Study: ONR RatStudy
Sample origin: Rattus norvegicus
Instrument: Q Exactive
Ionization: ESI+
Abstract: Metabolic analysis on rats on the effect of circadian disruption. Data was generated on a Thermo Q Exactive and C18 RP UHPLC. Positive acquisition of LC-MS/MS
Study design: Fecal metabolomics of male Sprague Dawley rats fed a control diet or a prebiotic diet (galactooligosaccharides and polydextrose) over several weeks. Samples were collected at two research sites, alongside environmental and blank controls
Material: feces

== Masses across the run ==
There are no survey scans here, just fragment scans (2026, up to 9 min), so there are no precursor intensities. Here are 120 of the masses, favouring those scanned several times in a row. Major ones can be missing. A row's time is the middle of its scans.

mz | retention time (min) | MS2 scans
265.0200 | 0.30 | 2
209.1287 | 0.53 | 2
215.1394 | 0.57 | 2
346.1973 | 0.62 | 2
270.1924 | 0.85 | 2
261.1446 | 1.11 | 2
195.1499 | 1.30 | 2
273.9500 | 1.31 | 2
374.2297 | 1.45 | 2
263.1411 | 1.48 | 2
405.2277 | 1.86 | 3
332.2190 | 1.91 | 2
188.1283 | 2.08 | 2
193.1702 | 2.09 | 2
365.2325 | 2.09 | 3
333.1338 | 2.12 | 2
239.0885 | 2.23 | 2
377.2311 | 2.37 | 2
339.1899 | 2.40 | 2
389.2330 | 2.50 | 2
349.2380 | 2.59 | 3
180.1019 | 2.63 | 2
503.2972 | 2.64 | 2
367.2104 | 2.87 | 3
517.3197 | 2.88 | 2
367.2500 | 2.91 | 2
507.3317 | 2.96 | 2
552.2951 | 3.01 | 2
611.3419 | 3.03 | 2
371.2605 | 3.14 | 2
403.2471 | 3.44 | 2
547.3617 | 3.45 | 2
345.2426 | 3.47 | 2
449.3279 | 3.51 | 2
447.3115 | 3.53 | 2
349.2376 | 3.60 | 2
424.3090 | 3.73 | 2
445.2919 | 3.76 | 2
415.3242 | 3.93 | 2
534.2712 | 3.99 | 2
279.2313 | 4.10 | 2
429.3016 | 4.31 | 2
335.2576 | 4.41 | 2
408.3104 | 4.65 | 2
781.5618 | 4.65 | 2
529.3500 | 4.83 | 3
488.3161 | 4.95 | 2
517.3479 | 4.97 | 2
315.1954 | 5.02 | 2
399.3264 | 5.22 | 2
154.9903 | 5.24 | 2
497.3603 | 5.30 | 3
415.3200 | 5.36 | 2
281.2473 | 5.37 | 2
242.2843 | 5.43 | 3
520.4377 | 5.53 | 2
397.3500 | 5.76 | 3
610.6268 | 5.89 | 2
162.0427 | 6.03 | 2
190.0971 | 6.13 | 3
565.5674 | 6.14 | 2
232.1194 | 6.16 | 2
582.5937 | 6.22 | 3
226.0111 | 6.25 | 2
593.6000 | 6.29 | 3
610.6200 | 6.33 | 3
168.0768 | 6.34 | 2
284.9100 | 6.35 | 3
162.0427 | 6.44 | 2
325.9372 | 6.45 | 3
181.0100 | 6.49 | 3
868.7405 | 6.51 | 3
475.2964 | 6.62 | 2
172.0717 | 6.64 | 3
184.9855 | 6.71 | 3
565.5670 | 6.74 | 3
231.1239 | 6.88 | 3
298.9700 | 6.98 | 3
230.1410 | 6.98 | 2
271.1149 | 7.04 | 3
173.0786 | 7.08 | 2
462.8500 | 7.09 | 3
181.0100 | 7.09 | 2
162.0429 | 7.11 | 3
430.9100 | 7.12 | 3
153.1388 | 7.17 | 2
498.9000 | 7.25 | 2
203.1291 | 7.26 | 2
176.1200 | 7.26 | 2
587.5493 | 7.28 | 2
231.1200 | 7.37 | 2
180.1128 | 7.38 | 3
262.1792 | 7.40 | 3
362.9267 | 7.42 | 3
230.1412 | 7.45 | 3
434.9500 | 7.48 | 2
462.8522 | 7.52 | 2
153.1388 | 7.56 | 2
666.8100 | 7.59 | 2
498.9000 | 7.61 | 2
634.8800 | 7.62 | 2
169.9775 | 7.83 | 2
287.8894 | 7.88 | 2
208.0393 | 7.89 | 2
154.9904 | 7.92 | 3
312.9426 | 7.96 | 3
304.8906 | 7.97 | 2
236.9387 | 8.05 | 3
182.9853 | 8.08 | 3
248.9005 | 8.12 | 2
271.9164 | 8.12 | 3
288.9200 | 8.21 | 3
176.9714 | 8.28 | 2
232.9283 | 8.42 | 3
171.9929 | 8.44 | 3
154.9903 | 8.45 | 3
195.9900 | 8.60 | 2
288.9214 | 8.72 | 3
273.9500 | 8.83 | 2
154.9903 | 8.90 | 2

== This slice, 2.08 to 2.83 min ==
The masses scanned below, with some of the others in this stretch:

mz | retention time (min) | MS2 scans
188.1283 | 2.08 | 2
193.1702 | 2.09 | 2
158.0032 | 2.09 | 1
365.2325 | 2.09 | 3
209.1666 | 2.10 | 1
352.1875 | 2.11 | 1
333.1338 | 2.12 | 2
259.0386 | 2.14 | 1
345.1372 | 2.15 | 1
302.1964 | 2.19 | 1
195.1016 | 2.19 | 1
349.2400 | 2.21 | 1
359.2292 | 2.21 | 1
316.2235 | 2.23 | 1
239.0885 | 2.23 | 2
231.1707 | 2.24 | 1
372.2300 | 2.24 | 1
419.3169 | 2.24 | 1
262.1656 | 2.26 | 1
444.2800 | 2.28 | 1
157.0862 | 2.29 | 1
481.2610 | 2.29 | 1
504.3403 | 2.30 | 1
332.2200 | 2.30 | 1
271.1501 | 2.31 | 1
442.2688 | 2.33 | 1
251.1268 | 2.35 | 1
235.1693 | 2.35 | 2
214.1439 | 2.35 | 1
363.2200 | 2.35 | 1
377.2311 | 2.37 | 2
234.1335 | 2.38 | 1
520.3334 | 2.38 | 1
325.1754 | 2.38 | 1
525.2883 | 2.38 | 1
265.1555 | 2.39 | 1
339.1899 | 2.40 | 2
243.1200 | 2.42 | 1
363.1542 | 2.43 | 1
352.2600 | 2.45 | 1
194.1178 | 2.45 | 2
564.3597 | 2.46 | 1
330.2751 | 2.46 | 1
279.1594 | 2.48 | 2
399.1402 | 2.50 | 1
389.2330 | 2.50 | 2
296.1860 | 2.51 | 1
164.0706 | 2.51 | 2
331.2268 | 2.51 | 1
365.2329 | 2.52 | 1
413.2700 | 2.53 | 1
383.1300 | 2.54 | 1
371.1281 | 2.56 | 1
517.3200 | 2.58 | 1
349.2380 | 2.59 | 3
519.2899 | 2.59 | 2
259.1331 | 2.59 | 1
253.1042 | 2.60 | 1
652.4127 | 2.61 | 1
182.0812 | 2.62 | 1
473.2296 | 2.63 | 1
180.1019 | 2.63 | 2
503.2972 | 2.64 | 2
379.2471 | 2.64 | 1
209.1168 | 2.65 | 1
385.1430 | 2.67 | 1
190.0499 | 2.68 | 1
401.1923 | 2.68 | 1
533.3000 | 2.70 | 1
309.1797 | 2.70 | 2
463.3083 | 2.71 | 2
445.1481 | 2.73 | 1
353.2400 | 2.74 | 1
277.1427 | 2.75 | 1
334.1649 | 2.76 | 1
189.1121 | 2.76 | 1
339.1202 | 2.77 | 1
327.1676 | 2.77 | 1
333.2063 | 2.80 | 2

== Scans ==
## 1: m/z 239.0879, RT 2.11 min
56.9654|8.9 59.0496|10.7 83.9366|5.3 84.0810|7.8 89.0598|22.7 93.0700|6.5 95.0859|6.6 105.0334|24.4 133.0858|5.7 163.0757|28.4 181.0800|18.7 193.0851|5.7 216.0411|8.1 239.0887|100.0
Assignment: Small ions: 95.0859 C7H11+, 93.0700 C7H9+, 89.0598 C4H9O2+, 59.0496 C3H7O+. Often a marker: 89.0598 (polyethylene glycol unit); isomers are possible. Formula: undetermined. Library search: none.

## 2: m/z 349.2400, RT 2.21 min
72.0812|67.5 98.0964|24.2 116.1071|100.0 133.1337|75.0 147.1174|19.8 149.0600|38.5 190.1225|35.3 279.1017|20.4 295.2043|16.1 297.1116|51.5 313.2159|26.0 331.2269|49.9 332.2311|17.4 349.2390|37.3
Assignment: Small ions: 147.1174 C11H15+, 133.1337 C6H17N2O+, 98.0964 C6H12N+, 72.0812 C4H10N+. Formula: undetermined. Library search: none.

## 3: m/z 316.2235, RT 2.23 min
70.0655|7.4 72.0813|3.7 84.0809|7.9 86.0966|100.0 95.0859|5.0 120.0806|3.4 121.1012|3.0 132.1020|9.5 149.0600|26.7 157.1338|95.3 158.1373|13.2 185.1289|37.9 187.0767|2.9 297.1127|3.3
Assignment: Likely formula C15H29N3O4 ([M+H]+, ion C15H30N3O4+). Estimated probability 0.97.
Annotated peaks: 70.0655 C4H8N+; 84.0809 C5H10N+; 86.0966 C5H12N+; 95.0859 C7H11+; 132.1020 C6H14NO2+ loss of C9H16N2O2; 149.0600 C9H9O2+; 157.1338 C8H17N2O+ loss of C7H13NO3; 185.1289 C9H17N2O2+ loss of C6H13NO2
Candidates for C15H29N3O4 [M+H]+, with the chance of each: Ala-Ile-Ile, CCC(C)C(NC(=O)C(NC(=O)C(C)N)C(C)CC)C(=O)O: 8%; Ala-Ile-Leu, CCC(C)C(NC(=O)C(C)N)C(=O)NC(CC(C)C)C(=O)O: 6%; Ala-Leu-Ile, CCC(C)C(NC(=O)C(CC(C)C)NC(=O)C(C)N)C(=O)O: 5%; Ala-Leu-Leu, CC(C)CC(NC(=O)C(CC(C)C)NC(=O)C(C)N)C(=O)O: 3%; other: 78%

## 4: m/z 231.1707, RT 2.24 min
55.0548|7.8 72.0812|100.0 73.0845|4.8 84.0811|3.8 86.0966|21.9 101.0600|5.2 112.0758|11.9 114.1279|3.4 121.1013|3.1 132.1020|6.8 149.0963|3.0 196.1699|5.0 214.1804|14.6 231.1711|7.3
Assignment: Composition C11H23N2O3+; not identified further. Estimated probability 1.00. Class: Carboxylic acids and derivatives.
Annotated peaks: 55.0548 C4H7+ loss of C7H16N2O3; 72.0812 C4H10N+ loss of C7H13NO3; 86.0966 C5H12N+ loss of C6H11NO3; 101.0600 C5H9O2+ loss of C6H14N2O; 112.0758 C6H10NO+ loss of C5H13NO2; 132.1020 C6H14NO2+ loss of C5H9NO; 231.1711 precursor

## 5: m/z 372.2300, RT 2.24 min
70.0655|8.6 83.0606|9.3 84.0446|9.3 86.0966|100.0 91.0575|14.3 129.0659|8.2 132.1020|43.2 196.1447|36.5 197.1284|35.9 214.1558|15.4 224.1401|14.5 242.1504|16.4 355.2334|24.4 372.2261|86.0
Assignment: Small ions: 129.0659 C5H9N2O2+, 86.0966 C5H12N+, 84.0446 C4H6NO+, 83.0606 C4H7N2+, 70.0655 C4H8N+. Often a marker: 86.0966 (leucine or isoleucine immonium); isomers are possible. Formula: undetermined. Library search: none.

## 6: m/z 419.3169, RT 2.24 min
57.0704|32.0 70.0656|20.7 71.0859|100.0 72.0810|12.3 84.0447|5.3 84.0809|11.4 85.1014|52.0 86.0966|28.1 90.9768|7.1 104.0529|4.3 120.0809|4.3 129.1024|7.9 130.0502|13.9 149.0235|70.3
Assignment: Small ions: 130.0502 C5H8NO3+, 86.0966 C5H12N+, 85.1014 C6H13+, 84.0809 C5H10N+, 84.0447 C4H6NO+, 72.0810 C4H10N+, 71.0859 C5H11+, 70.0656 C4H8N+, 57.0704 C4H9+. Often a marker: 86.0966 (leucine or isoleucine immonium), 70.0656 (proline immonium); isomers are possible. Formula: undetermined. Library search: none.

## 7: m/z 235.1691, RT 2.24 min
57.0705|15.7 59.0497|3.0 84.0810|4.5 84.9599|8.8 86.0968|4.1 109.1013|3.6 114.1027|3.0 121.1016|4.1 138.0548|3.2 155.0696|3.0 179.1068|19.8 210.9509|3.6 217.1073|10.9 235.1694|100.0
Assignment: Losses from the precursor: C4H8 to 179.1068. Small ions: 121.1016 C9H13+, 109.1013 C8H13+, 86.0968 C5H12N+, 84.0810 C5H10N+, 59.0497 C3H7O+, 57.0705 C4H9+. Often a marker: 86.0968 (leucine or isoleucine immonium), 84.0810 (lysine or pipecolate immonium); isomers are possible. Formula: undetermined. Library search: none.

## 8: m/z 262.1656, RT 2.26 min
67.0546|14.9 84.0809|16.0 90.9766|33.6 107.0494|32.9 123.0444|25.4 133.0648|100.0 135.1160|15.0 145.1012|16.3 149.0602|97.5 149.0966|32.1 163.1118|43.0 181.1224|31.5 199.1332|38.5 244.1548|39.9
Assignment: Ion formula probably C12H24NO5+. Estimated probability 0.84.
Annotated peaks: 67.0546 C5H7+ loss of C7H17NO5; 84.0809 C5H10N+ loss of C7H14O5; 107.0494 C7H7O+; 123.0444 C7H7O2+; 133.0648 C9H9O+; 135.1160 C10H15+; 145.1012 C11H13+; 149.0602 C9H9O2+; 149.0966 C10H13O+; 163.1118 C11H15O+; 181.1224 C11H17O2+; 199.1332 C11H19O3+ loss of CH5NO2; 244.1548 C12H22NO4+ loss of H2O

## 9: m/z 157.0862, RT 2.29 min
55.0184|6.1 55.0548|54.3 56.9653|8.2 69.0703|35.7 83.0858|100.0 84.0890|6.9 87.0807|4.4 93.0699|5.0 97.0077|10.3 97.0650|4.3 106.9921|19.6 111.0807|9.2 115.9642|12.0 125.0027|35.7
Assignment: Composition C8H13O3+; not identified further. Estimated probability 1.00.
Annotated peaks: 55.0184 C3H3O+ loss of C5H10O2; 55.0548 C4H7+ loss of C4H6O3; 69.0703 C5H9+ loss of C3H4O3; 83.0858 C6H11+ loss of C2H2O3; 87.0807 C5H11O+ loss of C3H2O2; 93.0699 C7H9+ loss of CH2O2 + H2O; 97.0650 C6H9O+ loss of C2H4O2; 111.0807 C7H11O+ loss of CH2O2
Candidates, with the chance of each: Suberic acid, O=C(O)CCCCCCC(=O)O as [M+H-H2O]+: 19%; 3,3,5-trimethyloxane-2,6-dione, CC1CC(C)(C)C(=O)OC1=O as [M+H]+: 8%; 3-ethyl-3-methyloxane-2,6-dione, CCC1(C)CCC(=O)OC1=O as [M+H]+: 7%; 3,3-dimethyloxepane-2,7-dione, CC1(C)CCCC(=O)OC1=O as [M+H]+: 6%; other: 60%

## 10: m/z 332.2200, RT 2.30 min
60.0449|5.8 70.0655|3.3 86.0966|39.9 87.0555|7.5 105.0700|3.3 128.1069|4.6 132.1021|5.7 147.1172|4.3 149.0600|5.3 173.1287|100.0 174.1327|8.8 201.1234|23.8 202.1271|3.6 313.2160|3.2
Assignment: Tentatively Ser-Ile-Leu, CCC(C)C(NC(=O)C(N)CO)C(=O)NC(CC(C)C)C(=O)O or a related isomer (C15H29N3O5, [M+H]+). Estimated probability 0.51. Class: Carboxylic acids and derivatives.
Annotated peaks: 60.0449 C2H6NO+; 86.0966 C5H12N+; 87.0555 C3H7N2O+; 128.1069 C7H14NO+; 132.1021 C6H14NO2+; 147.1172 C11H15+; 149.0600 C9H9O2+; 173.1287 C8H17N2O2+ loss of C7H13NO3; 201.1234 C9H17N2O3+ loss of C6H13NO2

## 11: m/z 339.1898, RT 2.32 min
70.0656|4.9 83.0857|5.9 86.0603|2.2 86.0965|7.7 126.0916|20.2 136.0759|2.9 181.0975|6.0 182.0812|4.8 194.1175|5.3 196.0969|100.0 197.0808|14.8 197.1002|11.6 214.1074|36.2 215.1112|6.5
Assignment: Ion formula probably C17H27N2O5+. A better scan would help confirm this. Estimated probability 0.60.
Annotated peaks: 70.0656 C4H8N+; 83.0857 C6H11+; 86.0965 C5H12N+; 126.0916 C7H12NO+; 181.0975 C9H13N2O2+ loss of C8H14O3; 182.0812 C9H12NO3+ loss of C8H15NO2; 194.1175 C11H16NO2+ loss of C6H11NO3; 196.0969 C10H14NO3+ loss of C7H13NO2; 197.0808 C10H13O4+ loss of C7H14N2O; 214.1074 C10H16NO4+ loss of C7H11NO

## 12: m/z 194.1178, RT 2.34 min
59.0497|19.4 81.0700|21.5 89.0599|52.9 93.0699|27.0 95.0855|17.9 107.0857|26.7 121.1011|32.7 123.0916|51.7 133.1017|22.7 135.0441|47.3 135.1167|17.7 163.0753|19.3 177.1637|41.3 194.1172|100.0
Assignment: Ion formula probably C11H16NO2+. Estimated probability 0.89.
Annotated peaks: 59.0497 C3H7O+ loss of C8H9NO; 81.0700 C6H9+ loss of C5H7NO2; 93.0699 C7H9+ loss of C4H7NO2; 95.0855 C7H11+ loss of C4H5NO2; 107.0857 C8H11+ loss of C3H5NO2; 121.1011 C9H13+ loss of C2H3NO2; 133.1017 C10H13+ loss of CH3NO2; 135.0441 C8H7O2+ loss of C3H9N; 135.1167 C10H15+ loss of CHNO2; 163.0753 C10H11O2+ loss of CH5N; 194.1172 precursor
Candidates for C11H15NO2 [M+H]+, with the chance of each: 4-oxoadamantane-1-carboxamide, NC(=O)C12CC3CC(C1)C(=O)C(C3)C2: 14%; 2-oxa-4-azatetracyclo[6.3.1.16,10.01,5]tridecan-3-one, O=C1NC2C3CC4CC(C3)CC2(C4)O1: 8%; 5-hydroxyiminotricyclo[4.3.1.13,8]undecan-4-one, O=C1C(=NO)C2CC3CC(CC1C3)C2: 4%; other: 74%

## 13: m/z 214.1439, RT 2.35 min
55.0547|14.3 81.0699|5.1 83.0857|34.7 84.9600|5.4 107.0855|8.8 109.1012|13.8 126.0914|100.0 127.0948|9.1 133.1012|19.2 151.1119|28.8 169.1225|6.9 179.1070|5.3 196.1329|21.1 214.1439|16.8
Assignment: Composition C11H20NO3+; not identified further. Estimated probability 0.96.
Annotated peaks: 55.0547 C4H7+ loss of C7H13NO3; 81.0699 C6H9+ loss of C5H11NO3; 83.0857 C6H11+ loss of C5H9NO3; 107.0855 C8H11+ loss of C3H9NO3; 109.1012 C8H13+ loss of C3H7NO3; 126.0914 C7H12NO+ loss of C4H8O2; 133.1012 C10H13+; 151.1119 C10H15O+ loss of CH5NO2; 169.1225 C10H17O2+ loss of CH3NO; 179.1070 C11H15O2+ loss of H2O + NH3; 196.1329 C11H18NO2+ loss of H2O; 214.1439 precursor

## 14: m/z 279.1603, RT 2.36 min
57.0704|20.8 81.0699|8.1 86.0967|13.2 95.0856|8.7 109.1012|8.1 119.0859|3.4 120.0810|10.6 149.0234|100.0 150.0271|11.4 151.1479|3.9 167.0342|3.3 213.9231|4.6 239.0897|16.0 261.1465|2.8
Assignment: Small ions: 120.0810 C8H10N+, 109.1012 C8H13+, 95.0856 C7H11+, 86.0967 C5H12N+, 81.0699 C6H9+, 57.0704 C4H9+. Formula: undetermined. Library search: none.

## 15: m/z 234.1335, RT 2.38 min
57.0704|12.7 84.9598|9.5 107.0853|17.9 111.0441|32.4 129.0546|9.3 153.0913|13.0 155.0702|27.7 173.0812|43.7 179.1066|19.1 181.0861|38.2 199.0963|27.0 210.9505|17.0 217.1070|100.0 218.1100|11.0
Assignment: Composition C10H20NO5+; not identified further. Estimated probability 0.98.
Annotated peaks: 57.0704 C4H9+ loss of C6H11NO5; 107.0853 C8H11+; 111.0441 C6H7O2+; 129.0546 C6H9O3+ loss of C4H11NO2; 153.0913 C9H13O2+; 155.0702 C8H11O3+; 173.0812 C8H13O4+ loss of C2H7NO; 181.0861 C10H13O3+ loss of 2 H2O + NH3; 199.0963 C10H15O4+ loss of H2O + NH3; 217.1070 C10H17O5+ loss of NH3

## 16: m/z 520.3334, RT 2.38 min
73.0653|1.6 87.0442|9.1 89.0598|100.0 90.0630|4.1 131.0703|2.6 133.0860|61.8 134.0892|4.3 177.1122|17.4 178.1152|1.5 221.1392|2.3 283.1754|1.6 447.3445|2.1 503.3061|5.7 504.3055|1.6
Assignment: Neutral formula C22H46O12 ([M+NH4]+); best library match undecaethylene glycol, SMILES OCCOCCOCCOCCOCCOCCOCCOCCOCCOCCOCCO.
Annotated peaks: 73.0653 C4H9O+; 87.0442 C4H7O2+; 89.0598 C4H9O2+ (*CCOCCO); 131.0703 C6H11O3+; 133.0860 C6H13O3+ (*CCOCCOCCO); 177.1122 C8H17O4+ (*CCOCCOCCOCCO); 221.1392 C10H21O5+ (*CCOCCOCCOCCOCCO); 503.3061 C22H47O12+ loss of NH3

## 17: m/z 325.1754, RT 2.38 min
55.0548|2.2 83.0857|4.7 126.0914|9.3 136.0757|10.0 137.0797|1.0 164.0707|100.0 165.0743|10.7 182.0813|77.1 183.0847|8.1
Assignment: Ion formula probably C16H25N2O5+. The call may need more than this one scan. Estimated probability 0.72.
Annotated peaks: 83.0857 C6H11+; 126.0914 C7H12NO+ loss of C9H13NO4; 136.0757 C8H10NO+ loss of C8H15NO4; 164.0707 C9H10NO2+ loss of C7H15NO3; 182.0813 C9H12NO3+ loss of C7H13NO2

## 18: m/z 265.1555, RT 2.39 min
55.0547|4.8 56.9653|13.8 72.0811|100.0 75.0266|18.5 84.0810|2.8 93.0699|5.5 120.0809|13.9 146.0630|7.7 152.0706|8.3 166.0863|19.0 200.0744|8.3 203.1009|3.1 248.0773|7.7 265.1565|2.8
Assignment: Level 3: C14H20N2O3 | [M+H]+ | Valylphenylalanine or isomer | CC(C)C(N)C(=O)NC(Cc1ccccc1)C(=O)O. Belongs to Carboxylic acids and derivatives.
Annotated peaks: 55.0547 C4H7+; 72.0811 C4H10N+ loss of C10H11NO3; 84.0810 C5H10N+ loss of C9H11NO3; 120.0809 C8H10N+ loss of C6H11NO3; 166.0863 C9H12NO2+ loss of C5H9NO; 265.1565 precursor

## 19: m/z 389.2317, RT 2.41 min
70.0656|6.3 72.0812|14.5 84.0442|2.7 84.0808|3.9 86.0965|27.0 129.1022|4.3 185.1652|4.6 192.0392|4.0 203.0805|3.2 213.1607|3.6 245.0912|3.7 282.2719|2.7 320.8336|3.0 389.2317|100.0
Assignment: Small ions: 86.0965 C5H12N+, 84.0808 C5H10N+, 84.0442 C4H6NO+, 72.0812 C4H10N+, 70.0656 C4H8N+. Often a marker: 86.0965 (leucine or isoleucine immonium), 70.0656 (proline immonium); isomers are possible. Formula: undetermined. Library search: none.

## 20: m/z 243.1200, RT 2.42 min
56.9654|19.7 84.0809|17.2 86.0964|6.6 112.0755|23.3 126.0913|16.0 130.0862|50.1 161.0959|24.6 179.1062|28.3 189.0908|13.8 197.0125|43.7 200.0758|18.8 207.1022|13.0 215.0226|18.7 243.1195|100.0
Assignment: Small ions: 86.0964 C5H12N+, 84.0809 C5H10N+. Often a marker: 84.0809 (lysine or pipecolate immonium); isomers are possible. Formula: undetermined. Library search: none.

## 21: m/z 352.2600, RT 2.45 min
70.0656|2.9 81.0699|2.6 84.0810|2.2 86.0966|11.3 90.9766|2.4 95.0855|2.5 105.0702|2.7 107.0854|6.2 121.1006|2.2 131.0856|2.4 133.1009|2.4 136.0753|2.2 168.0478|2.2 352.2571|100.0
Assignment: Small ions: 133.1009 C10H13+, 131.0856 C10H11+, 121.1006 C9H13+, 107.0854 C8H11+, 105.0702 C8H9+, 95.0855 C7H11+, 86.0966 C5H12N+, 84.0810 C5H10N+, 81.0699 C6H9+, 70.0656 C4H8N+. Often a marker: 86.0966 (leucine or isoleucine immonium), 84.0810 (lysine or pipecolate immonium), 70.0656 (proline immonium); isomers are possible. Tentative formulas, best first: C19H34N3O3+, score 0.40. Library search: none.

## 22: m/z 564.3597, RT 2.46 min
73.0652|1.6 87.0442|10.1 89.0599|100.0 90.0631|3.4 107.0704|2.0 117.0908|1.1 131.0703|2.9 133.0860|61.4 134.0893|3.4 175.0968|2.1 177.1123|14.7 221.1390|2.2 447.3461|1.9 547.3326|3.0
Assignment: Putatively dodecaethylene glycol (C24H50O13, [M+NH4]+): OCCOCCOCCOCCOCCOCCOCCOCCOCCOCCOCCOCCO.
Annotated peaks: 73.0652 C4H9O+; 87.0442 C4H7O2+; 89.0599 C4H9O2+ (*CCOCCO); 117.0908 C6H13O2+; 131.0703 C6H11O3+; 133.0860 C6H13O3+ (*CCOCCOCCO); 175.0968 C8H15O4+; 177.1123 C8H17O4+ (*CCOCCOCCOCCO); 221.1390 C10H21O5+ (*CCOCCOCCOCCOCCO); 547.3326 C24H51O13+ loss of NH3

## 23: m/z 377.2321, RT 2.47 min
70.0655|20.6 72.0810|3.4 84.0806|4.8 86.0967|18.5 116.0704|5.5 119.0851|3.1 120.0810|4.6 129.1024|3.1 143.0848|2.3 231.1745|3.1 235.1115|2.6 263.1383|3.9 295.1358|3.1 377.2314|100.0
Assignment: Losses from the precursor: C6H10O4 to 231.1745. Small ions: 120.0810 C8H10N+, 119.0851 C9H11+, 116.0704 C5H10NO2+, 86.0967 C5H12N+, 84.0806 C5H10N+, 72.0810 C4H10N+, 70.0655 C4H8N+. Often a marker: 120.0810 (phenylalanine immonium), 86.0967 (leucine or isoleucine immonium), 84.0806 (lysine or pipecolate immonium); isomers are possible. Formula: undetermined. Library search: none.

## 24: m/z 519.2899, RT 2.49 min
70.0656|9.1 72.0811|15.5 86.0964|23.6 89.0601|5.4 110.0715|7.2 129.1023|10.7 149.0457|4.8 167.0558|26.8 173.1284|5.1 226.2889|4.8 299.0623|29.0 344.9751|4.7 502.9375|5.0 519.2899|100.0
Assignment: Small ions: 89.0601 C4H9O2+, 86.0964 C5H12N+, 72.0811 C4H10N+, 70.0656 C4H8N+. Often a marker: 89.0601 (polyethylene glycol unit), 86.0964 (leucine or isoleucine immonium), 70.0656 (proline immonium); isomers are possible. Formula: undetermined. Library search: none.

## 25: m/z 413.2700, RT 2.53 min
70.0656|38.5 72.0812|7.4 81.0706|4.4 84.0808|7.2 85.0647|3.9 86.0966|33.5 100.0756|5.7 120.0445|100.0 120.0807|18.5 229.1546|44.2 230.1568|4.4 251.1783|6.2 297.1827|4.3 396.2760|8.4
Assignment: Small ions: 120.0807 C8H10N+, 86.0966 C5H12N+, 84.0808 C5H10N+, 72.0812 C4H10N+, 70.0656 C4H8N+. Often a marker: 120.0807 (phenylalanine immonium), 86.0966 (leucine or isoleucine immonium), 70.0656 (proline immonium); isomers are possible. Formula: undetermined. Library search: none.

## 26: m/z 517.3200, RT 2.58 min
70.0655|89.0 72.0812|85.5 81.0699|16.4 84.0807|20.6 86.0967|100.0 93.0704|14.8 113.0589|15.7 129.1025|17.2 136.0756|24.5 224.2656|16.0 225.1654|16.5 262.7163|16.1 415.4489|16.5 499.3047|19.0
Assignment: Small ions: 93.0704 C7H9+, 86.0967 C5H12N+, 84.0807 C5H10N+, 81.0699 C6H9+, 72.0812 C4H10N+, 70.0655 C4H8N+. Often a marker: 86.0967 (leucine or isoleucine immonium), 84.0807 (lysine or pipecolate immonium), 70.0655 (proline immonium); isomers are possible. Formula: undetermined. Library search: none.

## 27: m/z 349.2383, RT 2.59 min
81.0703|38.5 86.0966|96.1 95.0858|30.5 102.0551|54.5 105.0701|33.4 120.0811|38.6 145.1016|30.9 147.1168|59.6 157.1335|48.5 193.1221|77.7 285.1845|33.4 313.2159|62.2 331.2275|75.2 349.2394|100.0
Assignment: Losses from the precursor: H2O to 331.2275, 2 H2O to 313.2159. Small ions: 147.1168 C11H15+, 145.1016 C11H13+, 120.0811 C8H10N+, 105.0701 C8H9+, 102.0551 C4H8NO2+, 95.0858 C7H11+, 86.0966 C5H12N+, 81.0703 C6H9+. Often a marker: 120.0811 (phenylalanine immonium), 86.0966 (leucine or isoleucine immonium); isomers are possible. Formula: undetermined. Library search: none.

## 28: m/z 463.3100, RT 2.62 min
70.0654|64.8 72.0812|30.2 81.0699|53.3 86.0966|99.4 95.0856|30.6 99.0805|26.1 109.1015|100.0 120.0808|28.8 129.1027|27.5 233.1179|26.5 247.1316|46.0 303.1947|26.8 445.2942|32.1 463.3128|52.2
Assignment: Small ions: 129.1027 C6H13N2O+, 120.0808 C8H10N+, 109.1015 C8H13+, 95.0856 C7H11+, 86.0966 C5H12N+, 81.0699 C6H9+, 72.0812 C4H10N+, 70.0654 C4H8N+. Often a marker: 120.0808 (phenylalanine immonium), 86.0966 (leucine or isoleucine immonium), 70.0654 (proline immonium); isomers are possible. Formula: undetermined. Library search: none.

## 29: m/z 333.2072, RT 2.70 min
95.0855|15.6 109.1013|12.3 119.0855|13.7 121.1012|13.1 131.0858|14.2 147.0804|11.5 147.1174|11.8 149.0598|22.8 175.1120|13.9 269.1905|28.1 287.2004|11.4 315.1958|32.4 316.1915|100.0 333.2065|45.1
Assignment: Likely formula C20H28O4 ([M+H]+, ion C20H29O4+). Estimated probability 0.78.
Annotated peaks: 95.0855 C7H11+; 109.1013 C8H13+; 119.0855 C9H11+; 121.1012 C9H13+; 131.0858 C10H11+; 147.0804 C10H11O+ loss of C10H18O3; 147.1174 C11H15+ loss of C9H14O4; 149.0598 C9H9O2+ loss of C11H20O2; 175.1120 C12H15O+ loss of C8H14O3; 269.1905 C19H25O+ loss of CH2O2 + H2O; 287.2004 C19H27O2+ loss of CH2O2; 315.1958 C20H27O3+ loss of H2O; 333.2065 precursor
Candidates for C20H28O4 [M+H]+, with the chance of each: CC(C)(O)c1ccc2c(c1)C(O)CC1C(C)(C(=O)O)CCCC21C: 10%; other: 90%

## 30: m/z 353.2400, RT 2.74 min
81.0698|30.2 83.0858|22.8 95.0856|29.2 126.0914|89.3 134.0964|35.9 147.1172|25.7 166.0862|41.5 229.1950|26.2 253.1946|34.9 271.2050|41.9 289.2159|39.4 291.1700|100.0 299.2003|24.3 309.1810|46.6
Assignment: Small ions: 147.1172 C11H15+, 134.0964 C9H12N+, 95.0856 C7H11+, 83.0858 C6H11+, 81.0698 C6H9+. Formula: undetermined. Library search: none.

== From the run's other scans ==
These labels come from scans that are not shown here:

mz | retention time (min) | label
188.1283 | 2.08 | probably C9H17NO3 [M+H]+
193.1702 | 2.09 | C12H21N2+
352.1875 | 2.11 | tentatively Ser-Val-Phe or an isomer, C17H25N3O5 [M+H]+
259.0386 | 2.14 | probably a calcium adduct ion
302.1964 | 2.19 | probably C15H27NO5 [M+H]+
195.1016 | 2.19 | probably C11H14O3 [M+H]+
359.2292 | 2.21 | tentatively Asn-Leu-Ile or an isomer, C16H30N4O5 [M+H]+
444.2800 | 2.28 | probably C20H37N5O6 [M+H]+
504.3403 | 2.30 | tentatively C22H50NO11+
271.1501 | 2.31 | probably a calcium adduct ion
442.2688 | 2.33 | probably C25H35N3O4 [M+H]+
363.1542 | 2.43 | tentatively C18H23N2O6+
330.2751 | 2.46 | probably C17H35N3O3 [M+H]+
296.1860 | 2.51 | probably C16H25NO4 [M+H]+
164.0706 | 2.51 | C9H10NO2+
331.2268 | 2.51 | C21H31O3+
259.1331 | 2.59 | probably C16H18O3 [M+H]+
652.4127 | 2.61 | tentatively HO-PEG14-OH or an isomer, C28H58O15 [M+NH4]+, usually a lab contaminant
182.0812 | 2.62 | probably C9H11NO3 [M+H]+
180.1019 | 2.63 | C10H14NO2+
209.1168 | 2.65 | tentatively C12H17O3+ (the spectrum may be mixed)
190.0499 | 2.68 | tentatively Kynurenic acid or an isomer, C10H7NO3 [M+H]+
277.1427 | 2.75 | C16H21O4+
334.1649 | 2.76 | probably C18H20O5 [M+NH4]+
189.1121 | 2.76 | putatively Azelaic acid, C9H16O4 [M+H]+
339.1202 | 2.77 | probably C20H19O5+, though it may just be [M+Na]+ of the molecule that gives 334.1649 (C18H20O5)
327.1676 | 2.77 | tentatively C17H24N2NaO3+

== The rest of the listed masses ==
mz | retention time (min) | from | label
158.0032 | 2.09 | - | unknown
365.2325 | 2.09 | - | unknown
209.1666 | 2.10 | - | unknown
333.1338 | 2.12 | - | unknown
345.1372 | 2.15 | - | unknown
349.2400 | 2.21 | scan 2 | unknown
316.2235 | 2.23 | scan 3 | probably C15H29N3O4 [M+H]+
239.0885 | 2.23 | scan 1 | unknown
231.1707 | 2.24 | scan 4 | C11H23N2O3+
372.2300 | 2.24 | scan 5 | unknown
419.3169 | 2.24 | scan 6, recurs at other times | unknown (perhaps background, or a peak's tail)
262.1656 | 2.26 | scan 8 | tentatively C12H24NO5+
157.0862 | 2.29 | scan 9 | C8H13O3+
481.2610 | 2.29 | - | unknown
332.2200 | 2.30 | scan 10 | tentatively Ser-Ile-Leu or an isomer, C15H29N3O5 [M+H]+
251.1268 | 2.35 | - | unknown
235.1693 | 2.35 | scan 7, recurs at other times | unknown (perhaps background, or a peak's tail)
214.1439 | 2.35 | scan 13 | C11H20NO3+
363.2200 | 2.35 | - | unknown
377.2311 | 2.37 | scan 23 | unknown
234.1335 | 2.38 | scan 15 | C10H20NO5+
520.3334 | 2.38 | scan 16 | putatively undecaethylene glycol, C22H46O12 [M+NH4]+, usually a lab contaminant
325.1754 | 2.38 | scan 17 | tentatively C16H25N2O5+
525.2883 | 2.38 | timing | probably [M+Na]+ of the molecule that gives 520.3334 (putatively undecaethylene glycol), usually a lab contaminant
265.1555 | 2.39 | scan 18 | tentatively Valylphenylalanine or an isomer, C14H20N2O3 [M+H]+
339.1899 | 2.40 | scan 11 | tentatively C17H27N2O5+
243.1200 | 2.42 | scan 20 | unknown
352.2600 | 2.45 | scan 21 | unknown
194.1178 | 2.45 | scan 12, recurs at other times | tentatively C11H16NO2+ (perhaps background, or a peak's tail)
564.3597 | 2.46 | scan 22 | putatively dodecaethylene glycol, C24H50O13 [M+NH4]+, usually a lab contaminant
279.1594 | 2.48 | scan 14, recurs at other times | unknown (perhaps background, or a peak's tail)
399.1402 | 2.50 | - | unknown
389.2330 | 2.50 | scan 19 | unknown
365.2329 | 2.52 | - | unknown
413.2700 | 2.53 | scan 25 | unknown
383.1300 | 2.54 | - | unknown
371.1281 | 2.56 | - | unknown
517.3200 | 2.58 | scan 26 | unknown
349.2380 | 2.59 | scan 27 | unknown
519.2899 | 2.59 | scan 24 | unknown
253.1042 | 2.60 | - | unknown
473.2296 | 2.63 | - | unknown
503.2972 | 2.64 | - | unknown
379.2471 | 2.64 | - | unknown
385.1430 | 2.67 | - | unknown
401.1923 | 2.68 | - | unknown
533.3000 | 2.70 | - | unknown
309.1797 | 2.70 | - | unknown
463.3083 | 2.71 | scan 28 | unknown
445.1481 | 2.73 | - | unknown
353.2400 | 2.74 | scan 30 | unknown
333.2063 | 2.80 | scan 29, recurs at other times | probably C20H28O4 [M+H]+ (perhaps background, or a peak's tail)

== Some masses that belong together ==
- At 2.38 min, 2 masses probably come from one molecule, putatively undecaethylene glycol (C22H46O12), usually a lab contaminant: 520.3334 [M+NH4]+ and 525.2883 [M+Na]+.